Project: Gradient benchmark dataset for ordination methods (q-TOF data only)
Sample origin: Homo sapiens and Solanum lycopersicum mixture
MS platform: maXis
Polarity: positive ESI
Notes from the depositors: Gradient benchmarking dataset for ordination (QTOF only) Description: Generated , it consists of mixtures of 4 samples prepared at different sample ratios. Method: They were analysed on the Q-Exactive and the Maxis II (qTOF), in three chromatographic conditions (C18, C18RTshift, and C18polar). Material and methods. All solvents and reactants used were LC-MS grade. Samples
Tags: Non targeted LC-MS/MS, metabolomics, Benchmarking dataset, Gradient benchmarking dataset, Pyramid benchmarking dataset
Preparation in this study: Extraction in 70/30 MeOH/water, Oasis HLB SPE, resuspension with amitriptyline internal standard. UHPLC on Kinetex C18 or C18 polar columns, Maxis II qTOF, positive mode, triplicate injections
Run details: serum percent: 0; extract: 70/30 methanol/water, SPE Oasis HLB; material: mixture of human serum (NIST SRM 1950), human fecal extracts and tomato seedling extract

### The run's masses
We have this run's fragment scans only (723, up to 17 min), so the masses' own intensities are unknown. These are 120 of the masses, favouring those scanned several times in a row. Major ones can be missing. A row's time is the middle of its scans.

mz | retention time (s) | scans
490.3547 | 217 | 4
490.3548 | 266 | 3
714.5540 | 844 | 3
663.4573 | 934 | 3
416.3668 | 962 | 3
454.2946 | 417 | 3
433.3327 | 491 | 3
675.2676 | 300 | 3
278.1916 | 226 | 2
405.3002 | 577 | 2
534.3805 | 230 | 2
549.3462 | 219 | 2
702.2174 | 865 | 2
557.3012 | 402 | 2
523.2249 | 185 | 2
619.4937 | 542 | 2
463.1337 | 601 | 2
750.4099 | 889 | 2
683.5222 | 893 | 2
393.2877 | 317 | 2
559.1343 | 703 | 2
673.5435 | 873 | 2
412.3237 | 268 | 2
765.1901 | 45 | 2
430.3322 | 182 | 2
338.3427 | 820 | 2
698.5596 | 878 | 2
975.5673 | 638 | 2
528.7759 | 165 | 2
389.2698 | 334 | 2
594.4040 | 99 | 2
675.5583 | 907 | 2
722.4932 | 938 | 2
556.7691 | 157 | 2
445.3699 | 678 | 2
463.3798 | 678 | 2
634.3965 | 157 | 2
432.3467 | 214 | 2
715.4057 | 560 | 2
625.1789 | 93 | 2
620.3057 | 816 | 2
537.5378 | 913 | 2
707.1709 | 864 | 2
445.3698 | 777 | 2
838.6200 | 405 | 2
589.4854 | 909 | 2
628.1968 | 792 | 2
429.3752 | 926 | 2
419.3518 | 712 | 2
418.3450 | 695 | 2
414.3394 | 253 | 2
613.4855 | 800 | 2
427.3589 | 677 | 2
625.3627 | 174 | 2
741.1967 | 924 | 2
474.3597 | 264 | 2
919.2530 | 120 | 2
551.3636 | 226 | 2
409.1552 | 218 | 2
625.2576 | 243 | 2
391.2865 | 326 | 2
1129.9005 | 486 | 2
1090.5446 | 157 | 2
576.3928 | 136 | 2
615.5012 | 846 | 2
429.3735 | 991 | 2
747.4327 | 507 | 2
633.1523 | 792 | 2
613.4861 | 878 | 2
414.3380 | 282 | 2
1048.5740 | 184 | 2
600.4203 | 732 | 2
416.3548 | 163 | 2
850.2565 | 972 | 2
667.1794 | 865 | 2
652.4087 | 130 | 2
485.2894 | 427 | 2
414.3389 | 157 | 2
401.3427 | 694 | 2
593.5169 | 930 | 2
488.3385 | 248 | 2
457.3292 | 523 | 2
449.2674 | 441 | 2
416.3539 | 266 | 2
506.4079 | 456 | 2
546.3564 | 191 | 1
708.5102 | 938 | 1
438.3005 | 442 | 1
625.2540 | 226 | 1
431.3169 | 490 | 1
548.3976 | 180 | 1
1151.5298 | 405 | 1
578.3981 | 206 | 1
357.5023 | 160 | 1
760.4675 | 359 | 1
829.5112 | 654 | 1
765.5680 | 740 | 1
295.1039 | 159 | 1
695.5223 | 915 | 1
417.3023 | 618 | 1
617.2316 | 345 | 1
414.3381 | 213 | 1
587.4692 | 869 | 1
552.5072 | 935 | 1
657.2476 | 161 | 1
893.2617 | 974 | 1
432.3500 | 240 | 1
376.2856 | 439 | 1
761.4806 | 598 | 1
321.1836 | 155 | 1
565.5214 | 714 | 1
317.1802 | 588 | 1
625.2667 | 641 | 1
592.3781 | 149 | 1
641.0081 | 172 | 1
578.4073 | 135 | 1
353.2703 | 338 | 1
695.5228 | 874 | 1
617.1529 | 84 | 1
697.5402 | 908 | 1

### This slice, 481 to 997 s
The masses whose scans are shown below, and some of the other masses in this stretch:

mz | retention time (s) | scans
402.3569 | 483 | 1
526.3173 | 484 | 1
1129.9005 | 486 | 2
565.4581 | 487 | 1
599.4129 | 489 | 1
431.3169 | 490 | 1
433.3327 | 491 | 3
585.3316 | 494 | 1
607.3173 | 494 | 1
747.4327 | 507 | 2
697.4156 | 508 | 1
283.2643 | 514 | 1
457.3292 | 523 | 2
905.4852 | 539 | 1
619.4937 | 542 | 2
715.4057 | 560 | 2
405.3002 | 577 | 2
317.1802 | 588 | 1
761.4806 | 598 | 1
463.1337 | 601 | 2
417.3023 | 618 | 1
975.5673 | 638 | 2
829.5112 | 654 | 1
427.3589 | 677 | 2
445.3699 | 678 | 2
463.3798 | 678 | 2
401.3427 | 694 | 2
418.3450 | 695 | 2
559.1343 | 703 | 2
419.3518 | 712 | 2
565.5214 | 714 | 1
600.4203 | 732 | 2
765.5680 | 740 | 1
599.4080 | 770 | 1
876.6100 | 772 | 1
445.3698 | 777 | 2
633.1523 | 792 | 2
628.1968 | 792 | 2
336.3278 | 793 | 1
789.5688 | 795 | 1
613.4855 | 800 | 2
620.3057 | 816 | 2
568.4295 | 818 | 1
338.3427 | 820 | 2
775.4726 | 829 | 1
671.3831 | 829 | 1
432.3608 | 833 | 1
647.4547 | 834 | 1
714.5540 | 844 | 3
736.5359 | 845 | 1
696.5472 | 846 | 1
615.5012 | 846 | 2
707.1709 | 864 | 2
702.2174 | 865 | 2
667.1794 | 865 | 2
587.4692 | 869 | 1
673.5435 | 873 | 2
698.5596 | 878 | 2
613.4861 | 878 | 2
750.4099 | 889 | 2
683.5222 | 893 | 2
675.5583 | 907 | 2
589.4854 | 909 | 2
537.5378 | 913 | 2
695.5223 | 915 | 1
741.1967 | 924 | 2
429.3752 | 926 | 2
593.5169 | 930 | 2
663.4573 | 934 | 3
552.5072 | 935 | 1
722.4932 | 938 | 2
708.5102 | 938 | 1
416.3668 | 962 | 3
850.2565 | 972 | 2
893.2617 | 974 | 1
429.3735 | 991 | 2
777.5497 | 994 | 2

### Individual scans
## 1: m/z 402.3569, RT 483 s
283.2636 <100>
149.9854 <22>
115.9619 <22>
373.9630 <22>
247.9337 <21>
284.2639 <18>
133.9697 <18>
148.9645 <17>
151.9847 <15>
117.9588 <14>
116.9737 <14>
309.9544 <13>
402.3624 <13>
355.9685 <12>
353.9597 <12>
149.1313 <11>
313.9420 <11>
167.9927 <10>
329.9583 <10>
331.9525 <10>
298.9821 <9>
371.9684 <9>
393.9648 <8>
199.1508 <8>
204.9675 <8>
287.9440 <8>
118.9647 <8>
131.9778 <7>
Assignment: Ion formula probably C23H48NO4+. A better scan would help confirm this. Much of the strong signal is not assigned to this ion.

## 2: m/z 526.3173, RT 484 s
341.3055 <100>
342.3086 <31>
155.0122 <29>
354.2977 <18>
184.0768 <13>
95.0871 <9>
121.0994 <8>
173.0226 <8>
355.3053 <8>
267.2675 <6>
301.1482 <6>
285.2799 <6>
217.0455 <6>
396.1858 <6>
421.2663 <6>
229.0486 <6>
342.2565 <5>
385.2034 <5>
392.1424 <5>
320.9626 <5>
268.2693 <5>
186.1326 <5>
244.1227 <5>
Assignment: A weak lead: LPS 18:0, C24H48NO9P, [M+H]+. A better scan would help confirm this. Estimated probability 0.52.

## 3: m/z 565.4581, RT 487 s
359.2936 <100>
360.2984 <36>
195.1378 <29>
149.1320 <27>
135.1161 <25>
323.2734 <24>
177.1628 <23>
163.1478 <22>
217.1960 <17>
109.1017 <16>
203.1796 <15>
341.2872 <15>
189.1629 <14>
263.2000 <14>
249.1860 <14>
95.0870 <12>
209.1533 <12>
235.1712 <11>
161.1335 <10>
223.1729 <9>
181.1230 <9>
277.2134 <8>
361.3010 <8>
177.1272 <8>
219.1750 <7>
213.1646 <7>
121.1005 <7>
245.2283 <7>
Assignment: By mass alone: 163.1478 C12H19+, 149.1320 C11H17+, 121.1005 C9H13+, 109.1017 C8H13+. Candidate ion formulas, none certain: C33H61N2O5+ 0.13. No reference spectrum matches.

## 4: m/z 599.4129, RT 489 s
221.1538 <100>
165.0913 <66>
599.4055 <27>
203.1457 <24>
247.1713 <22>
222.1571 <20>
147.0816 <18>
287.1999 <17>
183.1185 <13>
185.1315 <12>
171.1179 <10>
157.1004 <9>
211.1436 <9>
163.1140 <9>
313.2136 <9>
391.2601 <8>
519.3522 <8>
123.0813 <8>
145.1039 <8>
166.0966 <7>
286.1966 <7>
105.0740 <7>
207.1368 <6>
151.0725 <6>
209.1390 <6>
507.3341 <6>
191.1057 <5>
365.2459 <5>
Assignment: By mass alone: 123.0813 C8H11O+. No confident formula. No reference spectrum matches.

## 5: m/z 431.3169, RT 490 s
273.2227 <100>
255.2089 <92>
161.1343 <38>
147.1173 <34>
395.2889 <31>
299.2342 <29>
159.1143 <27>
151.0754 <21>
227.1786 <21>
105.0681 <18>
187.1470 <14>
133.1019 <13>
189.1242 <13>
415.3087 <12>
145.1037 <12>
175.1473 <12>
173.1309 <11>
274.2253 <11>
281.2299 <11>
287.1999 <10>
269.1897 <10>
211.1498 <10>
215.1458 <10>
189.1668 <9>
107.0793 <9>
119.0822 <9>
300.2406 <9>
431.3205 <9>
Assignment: Fragments: 273.2227 C19H29O+, 227.1786 C17H23+, 151.0754 C9H11O2+, 147.1173 C11H15+. Ion formula C27H43O4+; adduct and structure open.

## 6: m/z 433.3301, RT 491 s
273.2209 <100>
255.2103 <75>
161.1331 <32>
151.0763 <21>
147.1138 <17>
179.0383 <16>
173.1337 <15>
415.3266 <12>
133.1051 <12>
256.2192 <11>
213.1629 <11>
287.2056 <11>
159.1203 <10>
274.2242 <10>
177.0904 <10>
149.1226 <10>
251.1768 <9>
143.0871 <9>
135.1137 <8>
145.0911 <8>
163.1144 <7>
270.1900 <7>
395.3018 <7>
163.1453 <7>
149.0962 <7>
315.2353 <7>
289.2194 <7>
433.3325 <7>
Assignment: By mass alone: 161.1331 C12H17+, 151.0763 C9H11O2+, 149.0962 C10H13O+. No confident formula. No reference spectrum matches.

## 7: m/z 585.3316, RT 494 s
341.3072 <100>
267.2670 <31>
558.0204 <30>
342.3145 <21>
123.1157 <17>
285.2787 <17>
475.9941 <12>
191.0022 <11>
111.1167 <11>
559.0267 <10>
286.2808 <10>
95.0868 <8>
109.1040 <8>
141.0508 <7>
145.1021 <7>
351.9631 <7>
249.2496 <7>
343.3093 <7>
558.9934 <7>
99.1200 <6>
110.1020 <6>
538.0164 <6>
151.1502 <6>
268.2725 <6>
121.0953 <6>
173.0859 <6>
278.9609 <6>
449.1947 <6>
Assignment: Ion formula probably C27H53O11S+.

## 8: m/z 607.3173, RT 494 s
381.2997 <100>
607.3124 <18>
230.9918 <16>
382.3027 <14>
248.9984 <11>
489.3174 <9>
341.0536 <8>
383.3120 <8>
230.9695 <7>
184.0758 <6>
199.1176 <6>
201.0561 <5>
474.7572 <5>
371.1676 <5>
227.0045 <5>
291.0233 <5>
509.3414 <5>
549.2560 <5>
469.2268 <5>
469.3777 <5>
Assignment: Likely the lipid SQMG 18:0 (C27H52O11S, [M+Na]+). Estimated probability 0.86.

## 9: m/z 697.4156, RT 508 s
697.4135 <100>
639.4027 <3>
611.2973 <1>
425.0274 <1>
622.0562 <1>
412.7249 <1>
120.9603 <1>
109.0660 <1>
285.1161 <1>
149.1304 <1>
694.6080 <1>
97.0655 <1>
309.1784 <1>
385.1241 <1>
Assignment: Ion formula probably C35H62NaO12+. Another ion of the same compound would help confirm this.

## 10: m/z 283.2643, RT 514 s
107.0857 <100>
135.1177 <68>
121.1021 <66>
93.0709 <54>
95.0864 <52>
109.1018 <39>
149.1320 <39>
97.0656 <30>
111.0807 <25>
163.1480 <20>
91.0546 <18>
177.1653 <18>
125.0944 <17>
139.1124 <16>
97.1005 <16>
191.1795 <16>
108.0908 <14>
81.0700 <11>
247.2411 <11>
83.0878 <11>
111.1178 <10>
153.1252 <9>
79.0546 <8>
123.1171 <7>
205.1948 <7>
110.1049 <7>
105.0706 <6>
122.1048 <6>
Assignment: Assigned ions: 135.1177 C10H15+, 121.1021 C9H13+, 107.0857 C8H11+. C18H35O2+; most likely C18H34O2 as [M+H]+. No structure assigned. Estimated probability 0.87. Likely class: Fatty Acyls.

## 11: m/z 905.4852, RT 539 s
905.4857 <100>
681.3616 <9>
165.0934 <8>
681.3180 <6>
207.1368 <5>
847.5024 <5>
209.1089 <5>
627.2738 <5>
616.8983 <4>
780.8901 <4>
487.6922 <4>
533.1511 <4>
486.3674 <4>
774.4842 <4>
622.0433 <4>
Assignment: Ion formula probably C46H74NaO16+. A better scan would help confirm this.

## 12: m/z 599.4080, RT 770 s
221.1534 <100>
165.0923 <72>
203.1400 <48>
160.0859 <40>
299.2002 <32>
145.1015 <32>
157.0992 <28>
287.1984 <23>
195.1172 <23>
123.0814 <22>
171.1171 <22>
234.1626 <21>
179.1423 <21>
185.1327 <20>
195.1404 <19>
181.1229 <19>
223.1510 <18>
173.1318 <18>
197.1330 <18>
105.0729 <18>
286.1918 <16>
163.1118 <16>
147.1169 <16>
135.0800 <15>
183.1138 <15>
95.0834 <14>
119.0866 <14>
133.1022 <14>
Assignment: By mass alone: 171.1171 C13H15+, 163.1118 C11H15O+, 147.1169 C11H15+, 145.1015 C11H13+. No confident formula. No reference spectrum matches.

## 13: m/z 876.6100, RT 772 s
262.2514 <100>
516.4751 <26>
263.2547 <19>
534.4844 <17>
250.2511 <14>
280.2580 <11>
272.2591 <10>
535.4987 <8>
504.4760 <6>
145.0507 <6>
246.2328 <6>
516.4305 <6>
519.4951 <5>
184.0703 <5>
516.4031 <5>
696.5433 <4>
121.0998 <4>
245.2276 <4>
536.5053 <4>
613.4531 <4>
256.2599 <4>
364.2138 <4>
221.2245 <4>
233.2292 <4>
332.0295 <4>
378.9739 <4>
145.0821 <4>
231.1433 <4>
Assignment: Ion formula C46H86NO14+; adduct and structure open. A better scan would help confirm this.

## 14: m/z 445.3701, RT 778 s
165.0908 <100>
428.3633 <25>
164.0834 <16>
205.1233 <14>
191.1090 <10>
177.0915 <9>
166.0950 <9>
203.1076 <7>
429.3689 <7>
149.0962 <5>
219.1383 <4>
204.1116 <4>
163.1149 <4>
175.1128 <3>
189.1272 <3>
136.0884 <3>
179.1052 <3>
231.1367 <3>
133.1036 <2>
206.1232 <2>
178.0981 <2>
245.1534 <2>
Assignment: C29H49O3+; most likely C29H48O3 as [M+H]+. No structure assigned. Estimated probability 0.85. Likely class: Prenol lipids.
Chance of each structure for C29H48O3 [M+H]+:
  Cc1c(C)c2c(c(C)c1O)CC(=O)C(C)(CCCC(C)CCCC(C)CCCC(C)C)O2, p=0.17
  Cc1c(C)c2c(c(C)c1O)CCC(C)(CCCC(C)CCCC(C)CCCC1(C)CO1)O2 (in silico), p=0.06
  other, p=0.77

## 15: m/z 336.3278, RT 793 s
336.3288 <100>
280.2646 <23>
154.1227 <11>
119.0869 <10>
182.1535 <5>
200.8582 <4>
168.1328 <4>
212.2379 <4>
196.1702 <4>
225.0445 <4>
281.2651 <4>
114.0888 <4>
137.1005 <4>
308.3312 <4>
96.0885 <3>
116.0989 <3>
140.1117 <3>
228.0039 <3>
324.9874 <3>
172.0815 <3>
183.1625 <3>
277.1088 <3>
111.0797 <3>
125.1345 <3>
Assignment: Losses from the precursor: CO to 308.3312, C4H8 to 280.2646. By mass alone: 154.1227 C9H16NO+. No confident formula. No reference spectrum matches.

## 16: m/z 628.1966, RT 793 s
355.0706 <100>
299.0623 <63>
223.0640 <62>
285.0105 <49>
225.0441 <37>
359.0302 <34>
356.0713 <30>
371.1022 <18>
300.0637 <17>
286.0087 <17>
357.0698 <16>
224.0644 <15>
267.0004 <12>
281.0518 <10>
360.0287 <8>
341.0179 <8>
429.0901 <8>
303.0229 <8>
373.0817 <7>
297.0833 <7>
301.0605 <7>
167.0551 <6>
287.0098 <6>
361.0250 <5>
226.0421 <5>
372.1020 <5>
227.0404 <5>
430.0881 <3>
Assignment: Reads as siloxane background ion. Estimated probability 0.95.

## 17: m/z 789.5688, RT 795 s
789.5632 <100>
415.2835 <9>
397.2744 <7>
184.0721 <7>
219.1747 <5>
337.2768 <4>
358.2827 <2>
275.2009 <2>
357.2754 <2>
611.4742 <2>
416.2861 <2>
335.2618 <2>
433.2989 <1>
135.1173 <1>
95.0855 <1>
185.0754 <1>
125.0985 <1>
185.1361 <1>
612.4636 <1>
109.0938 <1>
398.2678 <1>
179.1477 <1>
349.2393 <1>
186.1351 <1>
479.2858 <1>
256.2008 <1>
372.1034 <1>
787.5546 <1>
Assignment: By mass alone: 135.1173 C10H15+, 95.0855 C7H11+. No confident formula. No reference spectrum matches.

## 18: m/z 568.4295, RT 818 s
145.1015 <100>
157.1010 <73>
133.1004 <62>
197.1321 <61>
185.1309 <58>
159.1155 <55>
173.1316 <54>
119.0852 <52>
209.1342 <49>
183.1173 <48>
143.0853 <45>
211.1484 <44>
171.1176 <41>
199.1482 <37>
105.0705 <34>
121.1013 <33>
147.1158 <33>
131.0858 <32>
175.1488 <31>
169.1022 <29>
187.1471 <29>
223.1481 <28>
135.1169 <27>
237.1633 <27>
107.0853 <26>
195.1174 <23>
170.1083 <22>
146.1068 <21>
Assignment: By mass alone: 171.1176 C13H15+, 157.1010 C12H13+, 145.1015 C11H13+, 143.0853 C11H11+, 119.0852 C9H11+. No confident formula. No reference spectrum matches.

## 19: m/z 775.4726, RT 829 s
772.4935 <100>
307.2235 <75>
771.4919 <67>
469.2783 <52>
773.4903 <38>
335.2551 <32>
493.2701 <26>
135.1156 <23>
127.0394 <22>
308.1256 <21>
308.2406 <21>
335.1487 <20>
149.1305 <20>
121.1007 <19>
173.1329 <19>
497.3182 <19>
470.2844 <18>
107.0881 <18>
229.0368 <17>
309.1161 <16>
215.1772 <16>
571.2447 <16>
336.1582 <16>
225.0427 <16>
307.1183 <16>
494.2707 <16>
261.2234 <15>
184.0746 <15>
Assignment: By mass alone: 173.1329 C13H17+, 127.0394 C6H7O3+, 121.1007 C9H13+. No confident formula. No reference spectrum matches.

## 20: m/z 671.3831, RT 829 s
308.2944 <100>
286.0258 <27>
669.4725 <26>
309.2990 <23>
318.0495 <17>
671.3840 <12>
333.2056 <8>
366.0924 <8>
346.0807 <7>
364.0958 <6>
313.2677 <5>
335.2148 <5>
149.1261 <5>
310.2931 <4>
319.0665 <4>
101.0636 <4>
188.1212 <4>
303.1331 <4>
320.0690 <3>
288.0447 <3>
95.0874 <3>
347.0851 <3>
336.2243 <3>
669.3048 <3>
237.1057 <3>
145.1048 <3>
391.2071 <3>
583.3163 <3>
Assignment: C38H56ClN2O6+; most likely C38H55ClN2O6 as [M+H]+. No structure assigned. Estimated probability 0.76.
Chance of each structure for C38H55ClN2O6 [M+H]+:
  CCCCCCCCC=CCCCCCCCC(=O)NCCOCc1nc(C)c(C(=O)OC)c(-c2ccccc2Cl)c1C(=O)OCC (in silico), p=0.22
  other, p=0.78

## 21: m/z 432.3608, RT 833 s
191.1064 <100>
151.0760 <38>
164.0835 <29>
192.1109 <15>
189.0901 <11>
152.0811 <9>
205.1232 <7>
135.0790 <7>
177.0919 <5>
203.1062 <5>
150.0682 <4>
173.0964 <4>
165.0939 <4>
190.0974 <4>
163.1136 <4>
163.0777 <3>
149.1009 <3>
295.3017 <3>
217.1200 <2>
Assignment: By mass alone: 151.0760 C9H11O2+. Candidate ion formulas, none certain: C26H46N3O2+ 0.11. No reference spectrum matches.

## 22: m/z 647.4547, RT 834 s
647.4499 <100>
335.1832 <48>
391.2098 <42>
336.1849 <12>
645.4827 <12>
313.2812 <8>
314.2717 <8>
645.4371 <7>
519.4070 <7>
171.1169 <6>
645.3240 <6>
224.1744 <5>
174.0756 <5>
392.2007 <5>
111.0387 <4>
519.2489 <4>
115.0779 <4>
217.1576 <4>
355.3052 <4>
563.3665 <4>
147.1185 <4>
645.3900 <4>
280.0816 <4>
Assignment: Ion formula probably C36H64NaO8+. Estimated probability 0.60.

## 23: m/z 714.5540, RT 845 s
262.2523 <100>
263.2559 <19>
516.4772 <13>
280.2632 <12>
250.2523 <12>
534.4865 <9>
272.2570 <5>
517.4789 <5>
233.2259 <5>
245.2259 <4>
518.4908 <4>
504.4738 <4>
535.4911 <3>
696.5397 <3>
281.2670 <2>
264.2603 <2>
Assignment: C40H76NO9+; most likely C40H75NO9 as [M+H]+. No structure assigned. Estimated probability 0.99. Likely class: Sphingolipids.

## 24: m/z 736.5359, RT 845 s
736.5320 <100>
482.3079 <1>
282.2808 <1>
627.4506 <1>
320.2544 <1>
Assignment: Comes out with scan 23, and together they fit one molecule, C40H75NO9, as [M+H]+ there and [M+Na]+ here. That would make the ion C40H75NNaO9+.

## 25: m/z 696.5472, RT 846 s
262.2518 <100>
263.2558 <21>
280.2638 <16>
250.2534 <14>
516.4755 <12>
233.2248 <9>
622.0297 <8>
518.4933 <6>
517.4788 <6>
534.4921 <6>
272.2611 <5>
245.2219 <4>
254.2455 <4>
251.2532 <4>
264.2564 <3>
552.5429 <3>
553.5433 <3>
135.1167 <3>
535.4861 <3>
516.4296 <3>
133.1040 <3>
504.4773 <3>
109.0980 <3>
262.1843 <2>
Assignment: Ion formula C40H74NO8+; adduct and structure open. A better scan would help confirm this.

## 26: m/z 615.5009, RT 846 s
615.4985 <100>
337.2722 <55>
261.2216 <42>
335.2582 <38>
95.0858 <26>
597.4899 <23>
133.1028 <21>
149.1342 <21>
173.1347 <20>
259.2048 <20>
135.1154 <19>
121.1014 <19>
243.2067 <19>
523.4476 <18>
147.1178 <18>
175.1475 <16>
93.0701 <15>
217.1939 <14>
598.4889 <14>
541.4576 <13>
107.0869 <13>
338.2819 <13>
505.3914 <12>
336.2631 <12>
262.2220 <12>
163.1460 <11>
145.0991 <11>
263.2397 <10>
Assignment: Losses from the precursor: H2O to 597.4899. Ion formula C39H67O5+; adduct and structure open. A better scan would help confirm this.

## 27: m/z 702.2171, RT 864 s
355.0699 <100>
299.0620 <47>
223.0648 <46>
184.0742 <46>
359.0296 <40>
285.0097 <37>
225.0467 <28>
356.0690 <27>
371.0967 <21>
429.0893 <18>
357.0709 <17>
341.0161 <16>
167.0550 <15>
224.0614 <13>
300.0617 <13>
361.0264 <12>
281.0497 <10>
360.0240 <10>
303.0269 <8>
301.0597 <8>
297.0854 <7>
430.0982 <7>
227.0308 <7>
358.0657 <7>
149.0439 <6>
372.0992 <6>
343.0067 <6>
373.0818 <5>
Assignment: Reads as siloxane background ion. Estimated probability 0.95.

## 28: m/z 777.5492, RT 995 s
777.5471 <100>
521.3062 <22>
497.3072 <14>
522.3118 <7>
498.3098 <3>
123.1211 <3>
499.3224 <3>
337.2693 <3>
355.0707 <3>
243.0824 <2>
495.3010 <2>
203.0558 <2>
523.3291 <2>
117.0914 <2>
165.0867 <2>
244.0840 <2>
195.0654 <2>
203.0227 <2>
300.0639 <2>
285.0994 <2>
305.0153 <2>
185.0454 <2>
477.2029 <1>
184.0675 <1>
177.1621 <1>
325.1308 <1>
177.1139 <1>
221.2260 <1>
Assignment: Ion formula probably C40H77N2O12+. Estimated probability 0.66.

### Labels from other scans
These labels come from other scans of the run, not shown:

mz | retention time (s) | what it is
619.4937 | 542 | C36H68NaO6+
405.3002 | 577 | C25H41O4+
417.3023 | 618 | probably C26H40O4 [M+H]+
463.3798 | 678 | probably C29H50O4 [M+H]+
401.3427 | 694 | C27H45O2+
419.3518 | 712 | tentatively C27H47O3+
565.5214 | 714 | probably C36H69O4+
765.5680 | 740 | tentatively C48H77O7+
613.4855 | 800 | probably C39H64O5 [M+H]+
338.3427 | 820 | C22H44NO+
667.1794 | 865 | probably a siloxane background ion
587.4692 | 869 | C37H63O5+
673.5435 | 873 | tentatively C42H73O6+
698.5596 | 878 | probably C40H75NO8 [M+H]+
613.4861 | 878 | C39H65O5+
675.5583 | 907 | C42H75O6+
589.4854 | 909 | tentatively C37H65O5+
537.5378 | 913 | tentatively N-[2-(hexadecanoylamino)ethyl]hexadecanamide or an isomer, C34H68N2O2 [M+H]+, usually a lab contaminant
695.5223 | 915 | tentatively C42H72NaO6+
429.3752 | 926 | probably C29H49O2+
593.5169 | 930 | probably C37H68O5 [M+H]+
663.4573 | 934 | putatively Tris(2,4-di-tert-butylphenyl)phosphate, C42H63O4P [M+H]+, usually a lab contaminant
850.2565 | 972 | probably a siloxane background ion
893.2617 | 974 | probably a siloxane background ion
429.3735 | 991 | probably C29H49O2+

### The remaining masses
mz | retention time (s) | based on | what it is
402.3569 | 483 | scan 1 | tentatively C23H48NO4+ (the spectrum may be mixed)
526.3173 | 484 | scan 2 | tentatively LPS 18:0, C24H48NO9P [M+H]+
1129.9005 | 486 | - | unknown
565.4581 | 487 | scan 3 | unknown
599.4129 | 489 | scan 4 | unknown
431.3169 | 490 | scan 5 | probably C27H43O4+
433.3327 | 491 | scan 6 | unknown
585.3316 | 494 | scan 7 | tentatively C27H53O11S+
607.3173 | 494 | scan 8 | likely SQMG 18:0, C27H52O11S [M+Na]+
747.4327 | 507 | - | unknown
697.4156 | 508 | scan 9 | tentatively C35H62NaO12+
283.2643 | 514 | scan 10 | probably C18H34O2 [M+H]+
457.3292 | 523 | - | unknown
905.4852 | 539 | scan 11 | tentatively C46H74NaO16+
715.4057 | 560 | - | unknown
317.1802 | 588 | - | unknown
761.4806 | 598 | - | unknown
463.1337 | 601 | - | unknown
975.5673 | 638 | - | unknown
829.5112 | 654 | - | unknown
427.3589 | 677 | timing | probably [M+H-2H2O]+ of the molecule that gives 463.3798 (C29H50O4)
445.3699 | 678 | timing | probably [M+H-H2O]+ of the molecule that gives 463.3798 (C29H50O4)
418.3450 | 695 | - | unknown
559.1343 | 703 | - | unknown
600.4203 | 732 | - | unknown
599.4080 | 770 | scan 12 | unknown
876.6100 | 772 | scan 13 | probably C46H86NO14+
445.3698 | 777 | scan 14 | probably C29H48O3 [M+H]+
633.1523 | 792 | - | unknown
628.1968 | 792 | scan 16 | probably a siloxane background ion
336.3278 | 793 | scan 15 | unknown
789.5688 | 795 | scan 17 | unknown
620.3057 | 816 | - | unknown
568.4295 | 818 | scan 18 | unknown
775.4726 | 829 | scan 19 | unknown
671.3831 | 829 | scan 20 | probably C38H55ClN2O6 [M+H]+
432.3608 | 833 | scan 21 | unknown
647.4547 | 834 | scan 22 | tentatively C36H64NaO8+
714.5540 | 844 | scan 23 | probably C40H75NO9 [M+H]+
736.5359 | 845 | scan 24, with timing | probably [M+Na]+ of the molecule that gives 714.5540 (C40H75NO9)
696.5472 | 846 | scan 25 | probably C40H74NO8+
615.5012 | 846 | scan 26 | probably C39H67O5+
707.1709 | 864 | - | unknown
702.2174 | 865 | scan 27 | probably a siloxane background ion
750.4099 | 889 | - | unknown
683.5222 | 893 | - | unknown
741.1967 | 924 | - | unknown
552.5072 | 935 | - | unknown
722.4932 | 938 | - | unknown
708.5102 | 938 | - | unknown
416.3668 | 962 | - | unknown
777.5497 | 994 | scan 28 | tentatively C40H77N2O12+

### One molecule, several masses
- At 678 s, 3 masses probably come from one molecule, C29H50O4: 463.3798 [M+H]+, 445.3699 [M+H-H2O]+ and 427.3589 [M+H-2H2O]+.
- At 844 s, 2 masses probably come from one molecule, C40H75NO9: 714.5540 [M+H]+ and 736.5359 [M+Na]+.